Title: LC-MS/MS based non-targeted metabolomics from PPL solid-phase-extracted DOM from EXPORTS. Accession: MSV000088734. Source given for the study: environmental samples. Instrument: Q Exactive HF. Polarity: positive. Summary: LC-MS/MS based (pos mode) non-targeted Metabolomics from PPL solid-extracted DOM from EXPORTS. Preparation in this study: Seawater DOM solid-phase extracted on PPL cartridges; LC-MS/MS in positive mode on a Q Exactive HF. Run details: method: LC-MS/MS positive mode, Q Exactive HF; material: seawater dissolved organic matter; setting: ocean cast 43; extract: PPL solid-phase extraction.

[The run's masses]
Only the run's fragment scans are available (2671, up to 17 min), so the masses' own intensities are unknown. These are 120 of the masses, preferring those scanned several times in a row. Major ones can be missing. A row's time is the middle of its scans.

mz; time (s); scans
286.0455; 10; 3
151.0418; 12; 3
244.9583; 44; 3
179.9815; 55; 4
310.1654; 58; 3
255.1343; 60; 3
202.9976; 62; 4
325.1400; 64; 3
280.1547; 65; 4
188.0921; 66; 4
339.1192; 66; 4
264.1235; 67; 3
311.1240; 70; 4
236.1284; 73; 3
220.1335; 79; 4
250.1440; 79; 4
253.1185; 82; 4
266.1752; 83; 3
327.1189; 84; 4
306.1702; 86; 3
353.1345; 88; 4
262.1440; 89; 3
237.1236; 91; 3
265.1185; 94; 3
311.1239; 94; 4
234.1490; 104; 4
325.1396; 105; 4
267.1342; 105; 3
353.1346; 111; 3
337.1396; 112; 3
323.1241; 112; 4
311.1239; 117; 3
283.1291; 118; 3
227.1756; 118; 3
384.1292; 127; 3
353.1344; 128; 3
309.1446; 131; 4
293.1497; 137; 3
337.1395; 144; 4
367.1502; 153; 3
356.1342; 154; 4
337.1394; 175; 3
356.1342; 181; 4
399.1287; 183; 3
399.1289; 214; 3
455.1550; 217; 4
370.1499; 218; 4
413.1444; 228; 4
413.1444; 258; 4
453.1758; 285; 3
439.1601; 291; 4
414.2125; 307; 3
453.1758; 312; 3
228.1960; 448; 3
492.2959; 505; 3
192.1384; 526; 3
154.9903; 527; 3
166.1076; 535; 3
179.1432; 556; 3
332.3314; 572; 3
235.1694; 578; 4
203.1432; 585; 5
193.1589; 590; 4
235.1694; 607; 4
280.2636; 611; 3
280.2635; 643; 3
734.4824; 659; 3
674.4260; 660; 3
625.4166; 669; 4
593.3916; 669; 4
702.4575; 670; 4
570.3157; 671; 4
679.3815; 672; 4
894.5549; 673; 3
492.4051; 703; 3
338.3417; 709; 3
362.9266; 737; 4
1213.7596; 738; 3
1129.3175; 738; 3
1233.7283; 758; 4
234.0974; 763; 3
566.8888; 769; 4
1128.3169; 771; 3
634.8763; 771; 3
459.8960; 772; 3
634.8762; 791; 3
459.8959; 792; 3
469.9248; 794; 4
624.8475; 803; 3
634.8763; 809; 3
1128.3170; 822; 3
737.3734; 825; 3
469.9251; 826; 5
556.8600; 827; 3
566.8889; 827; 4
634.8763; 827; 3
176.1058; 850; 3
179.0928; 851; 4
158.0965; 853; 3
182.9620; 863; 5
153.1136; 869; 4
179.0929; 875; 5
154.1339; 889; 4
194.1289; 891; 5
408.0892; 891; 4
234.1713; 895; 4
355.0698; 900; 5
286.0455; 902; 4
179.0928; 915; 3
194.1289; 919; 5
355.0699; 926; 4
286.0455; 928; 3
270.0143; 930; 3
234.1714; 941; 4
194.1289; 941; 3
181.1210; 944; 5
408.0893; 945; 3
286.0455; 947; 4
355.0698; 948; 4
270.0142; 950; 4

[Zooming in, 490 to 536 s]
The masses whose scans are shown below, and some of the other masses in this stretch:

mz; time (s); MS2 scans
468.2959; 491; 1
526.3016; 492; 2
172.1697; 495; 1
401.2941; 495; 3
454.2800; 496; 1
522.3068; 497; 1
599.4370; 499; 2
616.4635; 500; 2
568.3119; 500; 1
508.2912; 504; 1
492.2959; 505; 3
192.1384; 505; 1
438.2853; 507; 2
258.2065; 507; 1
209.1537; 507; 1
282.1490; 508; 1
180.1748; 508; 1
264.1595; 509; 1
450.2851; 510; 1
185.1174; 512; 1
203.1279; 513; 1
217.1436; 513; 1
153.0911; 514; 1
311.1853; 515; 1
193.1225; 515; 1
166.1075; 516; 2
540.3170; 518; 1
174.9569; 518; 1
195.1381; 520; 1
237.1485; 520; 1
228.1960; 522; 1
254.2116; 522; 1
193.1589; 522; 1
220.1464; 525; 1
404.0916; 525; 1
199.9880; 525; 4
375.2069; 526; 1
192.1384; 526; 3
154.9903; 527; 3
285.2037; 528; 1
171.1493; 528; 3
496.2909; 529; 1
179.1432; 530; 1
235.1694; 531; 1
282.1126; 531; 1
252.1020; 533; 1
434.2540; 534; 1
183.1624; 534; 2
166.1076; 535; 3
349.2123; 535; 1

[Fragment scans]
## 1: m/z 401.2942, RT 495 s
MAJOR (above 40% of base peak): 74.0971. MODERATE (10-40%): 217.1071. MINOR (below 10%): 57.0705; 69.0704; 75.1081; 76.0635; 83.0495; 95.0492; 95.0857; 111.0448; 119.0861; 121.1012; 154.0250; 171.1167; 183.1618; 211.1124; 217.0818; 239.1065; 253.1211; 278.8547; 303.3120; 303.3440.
By mass alone: 119.0861 C9H11+, 95.0857 C7H11+, 74.0971 C4H12N+.

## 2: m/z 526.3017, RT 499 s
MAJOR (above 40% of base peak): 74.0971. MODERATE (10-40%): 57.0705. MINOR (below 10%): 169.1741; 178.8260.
Composition C27H44NO9+; not identified further. This ion alone may not settle the call.
Fragment ions:
- 74.0971 = C4H12N+
- 57.0705 = C4H9+

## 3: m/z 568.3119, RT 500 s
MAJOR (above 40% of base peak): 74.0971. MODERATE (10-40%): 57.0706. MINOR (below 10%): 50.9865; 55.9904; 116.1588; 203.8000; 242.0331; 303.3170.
Formula candidates: C29H46NO10+, score 0.42. By mass alone: 74.0971 C4H12N+.

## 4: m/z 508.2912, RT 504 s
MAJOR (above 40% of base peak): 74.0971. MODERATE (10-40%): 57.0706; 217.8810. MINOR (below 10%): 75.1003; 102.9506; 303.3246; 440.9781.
Composition C27H42NO8+; not identified further. A better scan would help confirm this.
Fragment ions:
- 74.0971 = C4H12N+
- 57.0706 = C4H9+

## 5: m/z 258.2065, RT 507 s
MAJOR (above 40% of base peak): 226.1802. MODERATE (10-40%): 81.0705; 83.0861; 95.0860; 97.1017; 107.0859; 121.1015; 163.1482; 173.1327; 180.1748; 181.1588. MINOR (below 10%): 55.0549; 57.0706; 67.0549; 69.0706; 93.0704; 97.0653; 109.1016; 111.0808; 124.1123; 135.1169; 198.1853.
C14H28NO3+; most likely C14H27NO3 as [M+H]+. No structure assigned. Class: Fatty Acyls.
Fragment ions:
- 226.1802 = C13H24NO2+ (CH4O lost)
- 198.1853 = C12H24NO+ (C2H4O2 lost)
- 181.1588 = C12H21O+ (C2H7NO2 lost)
- 180.1748 = C12H22N+ (C2H6O3 lost)
- 173.1327 = C13H17+
- 163.1482 = C12H19+
- 135.1169 = C10H15+
- 124.1123 = C8H14N+
- 121.1015 = C9H13+
- 111.0808 = C7H11O+
- 109.1016 = C8H13+
- 107.0859 = C8H11+
- 97.1017 = C7H13+
- 97.0653 = C6H9O+
- 95.0860 = C7H11+
- 93.0704 = C7H9+
- 83.0861 = C6H11+
- 81.0705 = C6H9+
- 69.0706 = C5H9+
- 67.0549 = C5H7+
- 57.0706 = C4H9+
- 55.0549 = C4H7+
Structure candidates for C14H27NO3 [M+H]+, most likely first:
- COC(=O)CCCCCCCCCCCC(N)=O (in silico) 0.09
- 14-amino-14-oxotetradecanoic acid, NC(=O)CCCCCCCCCCCCC(=O)O (in silico) 0.03
- not listed 0.88

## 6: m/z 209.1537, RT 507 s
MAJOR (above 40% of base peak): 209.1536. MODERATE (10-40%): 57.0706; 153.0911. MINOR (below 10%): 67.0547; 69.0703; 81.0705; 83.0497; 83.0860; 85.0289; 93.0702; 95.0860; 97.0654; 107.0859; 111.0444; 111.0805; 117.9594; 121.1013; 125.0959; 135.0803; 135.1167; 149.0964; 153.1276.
Composition C13H21O2+; not identified further.
Fragment ions:
- 209.1536 = C13H21O2+ (precursor)
- 153.1276 = C10H17O+ (C3H4O lost)
- 153.0911 = C9H13O2+ (C4H8 lost)
- 149.0964 = C10H13O+ (C3H8O lost)
- 135.1167 = C10H15+ (C3H6O2 lost)
- 135.0803 = C9H11O+ (C4H10O lost)
- 125.0959 = C8H13O+ (C5H8O lost)
- 121.1013 = C9H13+ (C4H8O2 lost)
- 111.0805 = C7H11O+ (C6H10O lost)
- 111.0444 = C6H7O2+ (C7H14 lost)
- 107.0859 = C8H11+
- 97.0654 = C6H9O+
- 95.0860 = C7H11+
- 93.0702 = C7H9+
- 85.0289 = C4H5O2+
- 83.0860 = C6H11+
- 83.0497 = C5H7O+
- 81.0705 = C6H9+
- 69.0703 = C5H9+
- 67.0547 = C5H7+
- 57.0706 = C4H9+

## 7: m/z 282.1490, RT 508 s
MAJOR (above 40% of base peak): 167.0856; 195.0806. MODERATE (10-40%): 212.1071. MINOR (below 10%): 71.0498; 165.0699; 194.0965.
C18H20NO2+; most likely C18H19NO2 as [M+H]+. No structure assigned.
Fragment ions:
- 212.1071 = C14H14NO+ (C4H6O lost)
- 195.0806 = C14H11O+ (C4H9NO lost)
- 194.0965 = C14H12N+ (C4H8O2 lost)
- 167.0856 = C13H11+
- 71.0498 = C4H7O+
Structure candidates for C18H19NO2 [M+H]+, most likely first:
- CCCC(=O)NC(C(=O)c1ccccc1)c1ccccc1 (in silico) 0.07
- 2-methyl-N-(2-oxo-1,2-diphenylethyl)propanamide, CC(C)C(=O)NC(C(=O)c1ccccc1)c1ccccc1 0.05
- not listed 0.88

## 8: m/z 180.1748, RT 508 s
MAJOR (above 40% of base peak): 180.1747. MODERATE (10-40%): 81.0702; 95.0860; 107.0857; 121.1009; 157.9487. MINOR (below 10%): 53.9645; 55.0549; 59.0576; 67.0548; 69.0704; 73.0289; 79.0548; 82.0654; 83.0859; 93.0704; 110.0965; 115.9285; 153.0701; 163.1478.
Composition C12H22N+; not identified further. May be an in-source fragment.
Fragment ions:
- 180.1747 = C12H22N+ (precursor)
- 163.1478 = C12H19+ (NH3 lost)
- 121.1009 = C9H13+ (C3H9N lost)
- 110.0965 = C7H12N+ (C5H10 lost)
- 107.0857 = C8H11+ (C4H11N lost)
- 95.0860 = C7H11+ (C5H11N lost)
- 93.0704 = C7H9+ (C5H13N lost)
- 83.0859 = C6H11+ (C6H11N lost)
- 82.0654 = C5H8N+ (C7H14 lost)
- 81.0702 = C6H9+ (C6H13N lost)
- 79.0548 = C6H7+
- 69.0704 = C5H9+
- 67.0548 = C5H7+
- 55.0549 = C4H7+

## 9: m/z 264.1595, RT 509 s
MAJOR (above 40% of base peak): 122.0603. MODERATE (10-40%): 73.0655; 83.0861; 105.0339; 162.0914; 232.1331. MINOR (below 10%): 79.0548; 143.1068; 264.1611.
C15H22NO3+; most likely C15H21NO3 as [M+H]+. No structure assigned. Class: Benzene and substituted derivatives.
Fragment ions:
- 264.1611 = C15H22NO3+ (precursor)
- 232.1331 = C14H18NO2+ (CH4O lost)
- 162.0914 = C10H12NO+
- 143.1068 = C8H15O2+
- 122.0603 = C7H8NO+
- 105.0339 = C7H5O+
- 83.0861 = C6H11+
- 79.0548 = C6H7+
- 73.0655 = C4H9O+
Structure candidates for C15H21NO3 [M+H]+, most likely first:
- COC(=O)C(C)(C)C(C)(C)NC(=O)c1ccccc1 (in silico) 0.19
- not listed 0.81

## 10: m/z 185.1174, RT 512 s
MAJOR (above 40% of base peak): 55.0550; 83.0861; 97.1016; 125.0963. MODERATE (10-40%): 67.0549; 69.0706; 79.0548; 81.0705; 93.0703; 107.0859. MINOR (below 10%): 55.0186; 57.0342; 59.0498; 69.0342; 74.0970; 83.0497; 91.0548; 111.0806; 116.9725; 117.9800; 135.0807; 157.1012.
Composition C10H17O3+; not identified further.
Fragment ions:
- 135.0807 = C9H11O+
- 125.0963 = C8H13O+ (C2H4O2 lost)
- 107.0859 = C8H11+ (C2H6O3 lost)
- 97.1016 = C7H13+ (C3H4O3 lost)
- 93.0703 = C7H9+ (C3H8O3 lost)
- 83.0861 = C6H11+
- 83.0497 = C5H7O+
- 81.0705 = C6H9+
- 79.0548 = C6H7+
- 69.0706 = C5H9+
- 69.0342 = C4H5O+
- 67.0549 = C5H7+
- 55.0550 = C4H7+
- 55.0186 = C3H3O+

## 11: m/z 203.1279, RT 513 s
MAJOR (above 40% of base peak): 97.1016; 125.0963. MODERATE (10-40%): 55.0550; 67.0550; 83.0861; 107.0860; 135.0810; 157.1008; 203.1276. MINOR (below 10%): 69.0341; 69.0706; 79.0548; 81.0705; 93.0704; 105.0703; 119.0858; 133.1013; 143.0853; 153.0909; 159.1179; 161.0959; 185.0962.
Composition C10H19O4+; not identified further. May be an in-source fragment.
Fragment ions:
- 203.1276 = C10H19O4+ (precursor)
- 153.0909 = C9H13O2+
- 135.0810 = C9H11O+
- 125.0963 = C8H13O+ (C2H6O3 lost)
- 119.0858 = C9H11+
- 107.0860 = C8H11+
- 105.0703 = C8H9+
- 97.1016 = C7H13+
- 93.0704 = C7H9+
- 83.0861 = C6H11+
- 81.0705 = C6H9+
- 79.0548 = C6H7+
- 69.0706 = C5H9+
- 69.0341 = C4H5O+
- 67.0550 = C5H7+
- 55.0550 = C4H7+

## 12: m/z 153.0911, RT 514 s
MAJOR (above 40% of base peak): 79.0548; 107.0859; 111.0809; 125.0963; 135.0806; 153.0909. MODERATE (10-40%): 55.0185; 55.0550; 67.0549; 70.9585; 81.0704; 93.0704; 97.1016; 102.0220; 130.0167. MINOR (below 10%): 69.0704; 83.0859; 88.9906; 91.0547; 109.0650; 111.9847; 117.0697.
Composition C9H13O2+; not identified further. May be an in-source fragment.
Fragment ions:
- 153.0909 = C9H13O2+ (precursor)
- 135.0806 = C9H11O+ (H2O lost)
- 125.0963 = C8H13O+ (CO lost)
- 117.0697 = C9H9+ (2 H2O lost)
- 111.0809 = C7H11O+ (C2H2O lost)
- 109.0650 = C7H9O+ (C2H4O lost)
- 107.0859 = C8H11+ (CH2O2 lost)
- 97.1016 = C7H13+ (C2O2 lost)
- 93.0704 = C7H9+ (C2H4O2 lost)
- 91.0547 = C7H7+ (C2H6O2 lost)
- 83.0859 = C6H11+ (C3H2O2 lost)
- 81.0704 = C6H9+ (C3H4O2 lost)
- 79.0548 = C6H7+ (C3H6O2 lost)
- 69.0704 = C5H9+ (C4H4O2 lost)
- 67.0549 = C5H7+ (C4H6O2 lost)
- 55.0550 = C4H7+ (C5H6O2 lost)
- 55.0185 = C3H3O+ (C6H10O lost)

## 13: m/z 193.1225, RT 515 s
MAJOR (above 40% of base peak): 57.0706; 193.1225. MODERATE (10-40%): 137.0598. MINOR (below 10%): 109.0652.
C12H17O2+; most likely C12H16O2 as [M+H]+. No structure assigned. Class: Benzene and substituted derivatives.
Fragment ions:
- 193.1225 = C12H17O2+ (precursor)
- 137.0598 = C8H9O2+ (C4H8 lost)
- 109.0652 = C7H9O+ (C5H8O lost)
- 57.0706 = C4H9+
Structure candidates for C12H16O2 [M+H]+, most likely first:
- 3-tert-butyl-4-methoxybenzaldehyde, COc1ccc(C=O)cc1C(C)(C)C 0.10
- 5-tert-butyl-2-methoxybenzaldehyde, COc1ccc(C(C)(C)C)cc1C=O 0.05
- not listed 0.85

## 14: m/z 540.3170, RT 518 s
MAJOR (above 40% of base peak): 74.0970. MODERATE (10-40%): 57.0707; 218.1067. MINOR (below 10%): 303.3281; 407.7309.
Ion formula probably C28H46NO9+. This ion alone may not settle the call.
Fragment ions:
- 74.0970 = C4H12N+
- 57.0707 = C4H9+

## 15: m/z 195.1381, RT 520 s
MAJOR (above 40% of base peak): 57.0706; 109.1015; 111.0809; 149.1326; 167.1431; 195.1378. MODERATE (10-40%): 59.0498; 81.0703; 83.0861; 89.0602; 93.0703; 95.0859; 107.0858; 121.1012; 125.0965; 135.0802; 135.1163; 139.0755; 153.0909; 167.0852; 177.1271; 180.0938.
Composition C12H19O2+; not identified further.
Fragment ions:
- 195.1378 = C12H19O2+ (precursor)
- 177.1271 = C12H17O+ (H2O lost)
- 167.1431 = C11H19O+ (CO lost)
- 153.0909 = C9H13O2+ (C3H6 lost)
- 149.1326 = C11H17+ (CH2O2 lost)
- 139.0755 = C8H11O2+ (C4H8 lost)
- 135.1163 = C10H15+ (C2H4O2 lost)
- 135.0802 = C9H11O+ (C3H8O lost)
- 125.0965 = C8H13O+ (C4H6O lost)
- 121.1012 = C9H13+ (C3H6O2 lost)
- 111.0809 = C7H11O+ (C5H8O lost)
- 109.1015 = C8H13+ (C4H6O2 lost)
- 107.0858 = C8H11+ (C4H8O2 lost)
- 95.0859 = C7H11+
- 93.0703 = C7H9+
- 83.0861 = C6H11+
- 81.0703 = C6H9+
- 59.0498 = C3H7O+
- 57.0706 = C4H9+

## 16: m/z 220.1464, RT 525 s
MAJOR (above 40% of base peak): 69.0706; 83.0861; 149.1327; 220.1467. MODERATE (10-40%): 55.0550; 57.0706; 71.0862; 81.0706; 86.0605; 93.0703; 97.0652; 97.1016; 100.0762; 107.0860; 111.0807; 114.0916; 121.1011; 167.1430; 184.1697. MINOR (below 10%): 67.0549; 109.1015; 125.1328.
Tentatively 11-chloroundecanamide, NC(=O)CCCCCCCCCCCl or a related isomer (C11H22ClNO, [M+H]+). A better scan would help confirm this.
Fragment ions:
- 220.1467 = C11H23ClNO+ (precursor)
- 184.1697 = C11H22NO+ (HCl lost)
- 125.1328 = C9H17+ (C2H6ClNO lost)
- 114.0916 = C6H12NO+
- 111.0807 = C7H11O+
- 109.1015 = C8H13+
- 107.0860 = C8H11+
- 100.0762 = C5H10NO+
- 97.1016 = C7H13+
- 97.0652 = C6H9O+
- 93.0703 = C7H9+
- 86.0605 = C4H8NO+
- 83.0861 = C6H11+
- 81.0706 = C6H9+
- 71.0862 = C5H11+
- 69.0706 = C5H9+
- 67.0549 = C5H7+
- 57.0706 = C4H9+
- 55.0550 = C4H7+

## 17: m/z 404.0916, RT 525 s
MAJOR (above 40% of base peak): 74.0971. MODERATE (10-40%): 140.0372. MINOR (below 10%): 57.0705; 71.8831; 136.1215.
Formula candidates: C18H18N3O6S+, score 0.67. Top candidate: [M+H]+ of C18H17N3O6S. By mass alone: 74.0971 C4H12N+, 57.0705 C4H9+.

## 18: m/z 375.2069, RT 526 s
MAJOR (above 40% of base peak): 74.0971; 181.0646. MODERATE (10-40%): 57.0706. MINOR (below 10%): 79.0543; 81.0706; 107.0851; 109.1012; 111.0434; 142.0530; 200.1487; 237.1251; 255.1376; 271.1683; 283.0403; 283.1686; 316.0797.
By mass alone: 109.1012 C8H13+, 81.0706 C6H9+, 79.0543 C6H7+, 74.0971 C4H12N+.

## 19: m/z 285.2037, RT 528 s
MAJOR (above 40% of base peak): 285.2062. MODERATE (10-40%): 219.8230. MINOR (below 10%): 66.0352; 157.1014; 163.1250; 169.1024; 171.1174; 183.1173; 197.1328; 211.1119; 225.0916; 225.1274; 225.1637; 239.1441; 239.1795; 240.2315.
No annotation.

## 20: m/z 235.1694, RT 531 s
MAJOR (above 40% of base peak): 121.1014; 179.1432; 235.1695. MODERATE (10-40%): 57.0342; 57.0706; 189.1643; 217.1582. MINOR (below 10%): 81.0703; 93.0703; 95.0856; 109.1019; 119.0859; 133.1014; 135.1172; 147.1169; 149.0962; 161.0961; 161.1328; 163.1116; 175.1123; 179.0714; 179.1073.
C15H23O2+; most likely C15H22O2 as [M+H]+. No structure assigned.
Fragment ions:
- 235.1695 = C15H23O2+ (precursor)
- 189.1643 = C14H21+ (CH2O2 lost)
- 179.1432 = C12H19O+ (C3H4O lost)
- 179.1073 = C11H15O2+ (C4H8 lost)
- 175.1123 = C12H15O+ (C3H8O lost)
- 163.1116 = C11H15O+ (C4H8O lost)
- 161.1328 = C12H17+ (C3H6O2 lost)
- 161.0961 = C11H13O+ (C4H10O lost)
- 149.0962 = C10H13O+ (C5H10O lost)
- 147.1169 = C11H15+ (C4H8O2 lost)
- 135.1172 = C10H15+
- 133.1014 = C10H13+
- 121.1014 = C9H13+
- 119.0859 = C9H11+
- 109.1019 = C8H13+
- 95.0856 = C7H11+
- 93.0703 = C7H9+
- 81.0703 = C6H9+
- 57.0706 = C4H9+
- 57.0342 = C3H5O+

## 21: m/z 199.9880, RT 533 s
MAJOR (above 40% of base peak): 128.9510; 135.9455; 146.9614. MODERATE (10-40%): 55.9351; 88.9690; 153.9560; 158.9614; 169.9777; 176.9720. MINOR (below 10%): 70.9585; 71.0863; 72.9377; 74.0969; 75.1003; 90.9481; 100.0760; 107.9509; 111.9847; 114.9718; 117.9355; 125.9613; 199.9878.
Likely inorganic or metal-containing ion.

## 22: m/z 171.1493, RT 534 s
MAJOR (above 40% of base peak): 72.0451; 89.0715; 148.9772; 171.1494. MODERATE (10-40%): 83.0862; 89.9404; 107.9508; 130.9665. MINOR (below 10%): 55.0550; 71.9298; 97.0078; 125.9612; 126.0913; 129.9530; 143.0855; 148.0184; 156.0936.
C9H19N2O+; most likely C9H18N2O as [M+H]+. No structure assigned.
Fragment ions:
- 171.1494 = C9H19N2O+ (precursor)
- 89.0715 = C3H9N2O+ (C6H10 lost)
- 83.0862 = C6H11+ (C3H8N2O lost)
- 72.0451 = C3H6NO+ (C6H13N lost)
- 55.0550 = C4H7+
Structure candidates for C9H18N2O [M+H]+, most likely first:
- 3-Cyclohexyl-1,1-dimethylurea, CN(C)C(=O)NC1CCCCC1 0.49
- not listed 0.51

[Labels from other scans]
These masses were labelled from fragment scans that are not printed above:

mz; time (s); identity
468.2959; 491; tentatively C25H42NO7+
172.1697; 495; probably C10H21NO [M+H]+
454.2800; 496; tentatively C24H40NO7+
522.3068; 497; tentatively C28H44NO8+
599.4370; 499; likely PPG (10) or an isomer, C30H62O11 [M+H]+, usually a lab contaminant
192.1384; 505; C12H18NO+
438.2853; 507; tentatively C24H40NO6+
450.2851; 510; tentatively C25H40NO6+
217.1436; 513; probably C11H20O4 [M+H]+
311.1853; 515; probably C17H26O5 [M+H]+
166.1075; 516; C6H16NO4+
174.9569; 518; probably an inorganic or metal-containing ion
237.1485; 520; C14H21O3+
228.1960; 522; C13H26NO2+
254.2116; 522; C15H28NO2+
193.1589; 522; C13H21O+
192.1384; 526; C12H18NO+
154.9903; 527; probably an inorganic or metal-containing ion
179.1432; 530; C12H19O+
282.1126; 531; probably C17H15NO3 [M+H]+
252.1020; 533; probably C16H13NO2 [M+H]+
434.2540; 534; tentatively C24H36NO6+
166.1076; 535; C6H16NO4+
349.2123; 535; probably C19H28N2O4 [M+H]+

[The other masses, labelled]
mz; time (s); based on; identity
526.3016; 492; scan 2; probably C27H44NO9+
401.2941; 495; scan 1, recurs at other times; no label (perhaps background, or a peak's tail)
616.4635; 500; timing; probably [M+NH4]+ of the molecule that gives 599.4370 (likely PPG (10) or an isomer), usually a lab contaminant
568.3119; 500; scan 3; no label
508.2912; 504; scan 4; probably C27H42NO8+
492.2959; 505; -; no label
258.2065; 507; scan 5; probably C14H27NO3 [M+H]+
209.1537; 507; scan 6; C13H21O2+
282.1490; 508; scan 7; probably C18H19NO2 [M+H]+
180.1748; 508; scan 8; C12H22N+
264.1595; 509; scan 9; probably C15H21NO3 [M+H]+
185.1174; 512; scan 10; C10H17O3+
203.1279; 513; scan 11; C10H19O4+
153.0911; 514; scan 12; C9H13O2+
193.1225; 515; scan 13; probably C12H16O2 [M+H]+
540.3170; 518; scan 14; tentatively C28H46NO9+
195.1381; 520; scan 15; C12H19O2+
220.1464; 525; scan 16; tentatively 11-chloroundecanamide or an isomer, C11H22ClNO [M+H]+, usually a lab contaminant
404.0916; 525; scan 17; no label
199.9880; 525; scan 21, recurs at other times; probably an inorganic or metal-containing ion (perhaps background, or a peak's tail)
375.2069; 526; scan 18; no label
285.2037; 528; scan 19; no label
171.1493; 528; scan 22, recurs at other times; probably C9H18N2O [M+H]+ (perhaps background, or a peak's tail)
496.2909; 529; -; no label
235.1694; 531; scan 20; probably C15H22O2 [M+H]+
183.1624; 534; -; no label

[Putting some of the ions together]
- At 499 s, 2 masses probably come from one molecule, likely PPG (10) or an isomer (C30H62O11), usually a lab contaminant: 599.4370 [M+H]+ and 616.4635 [M+NH4]+.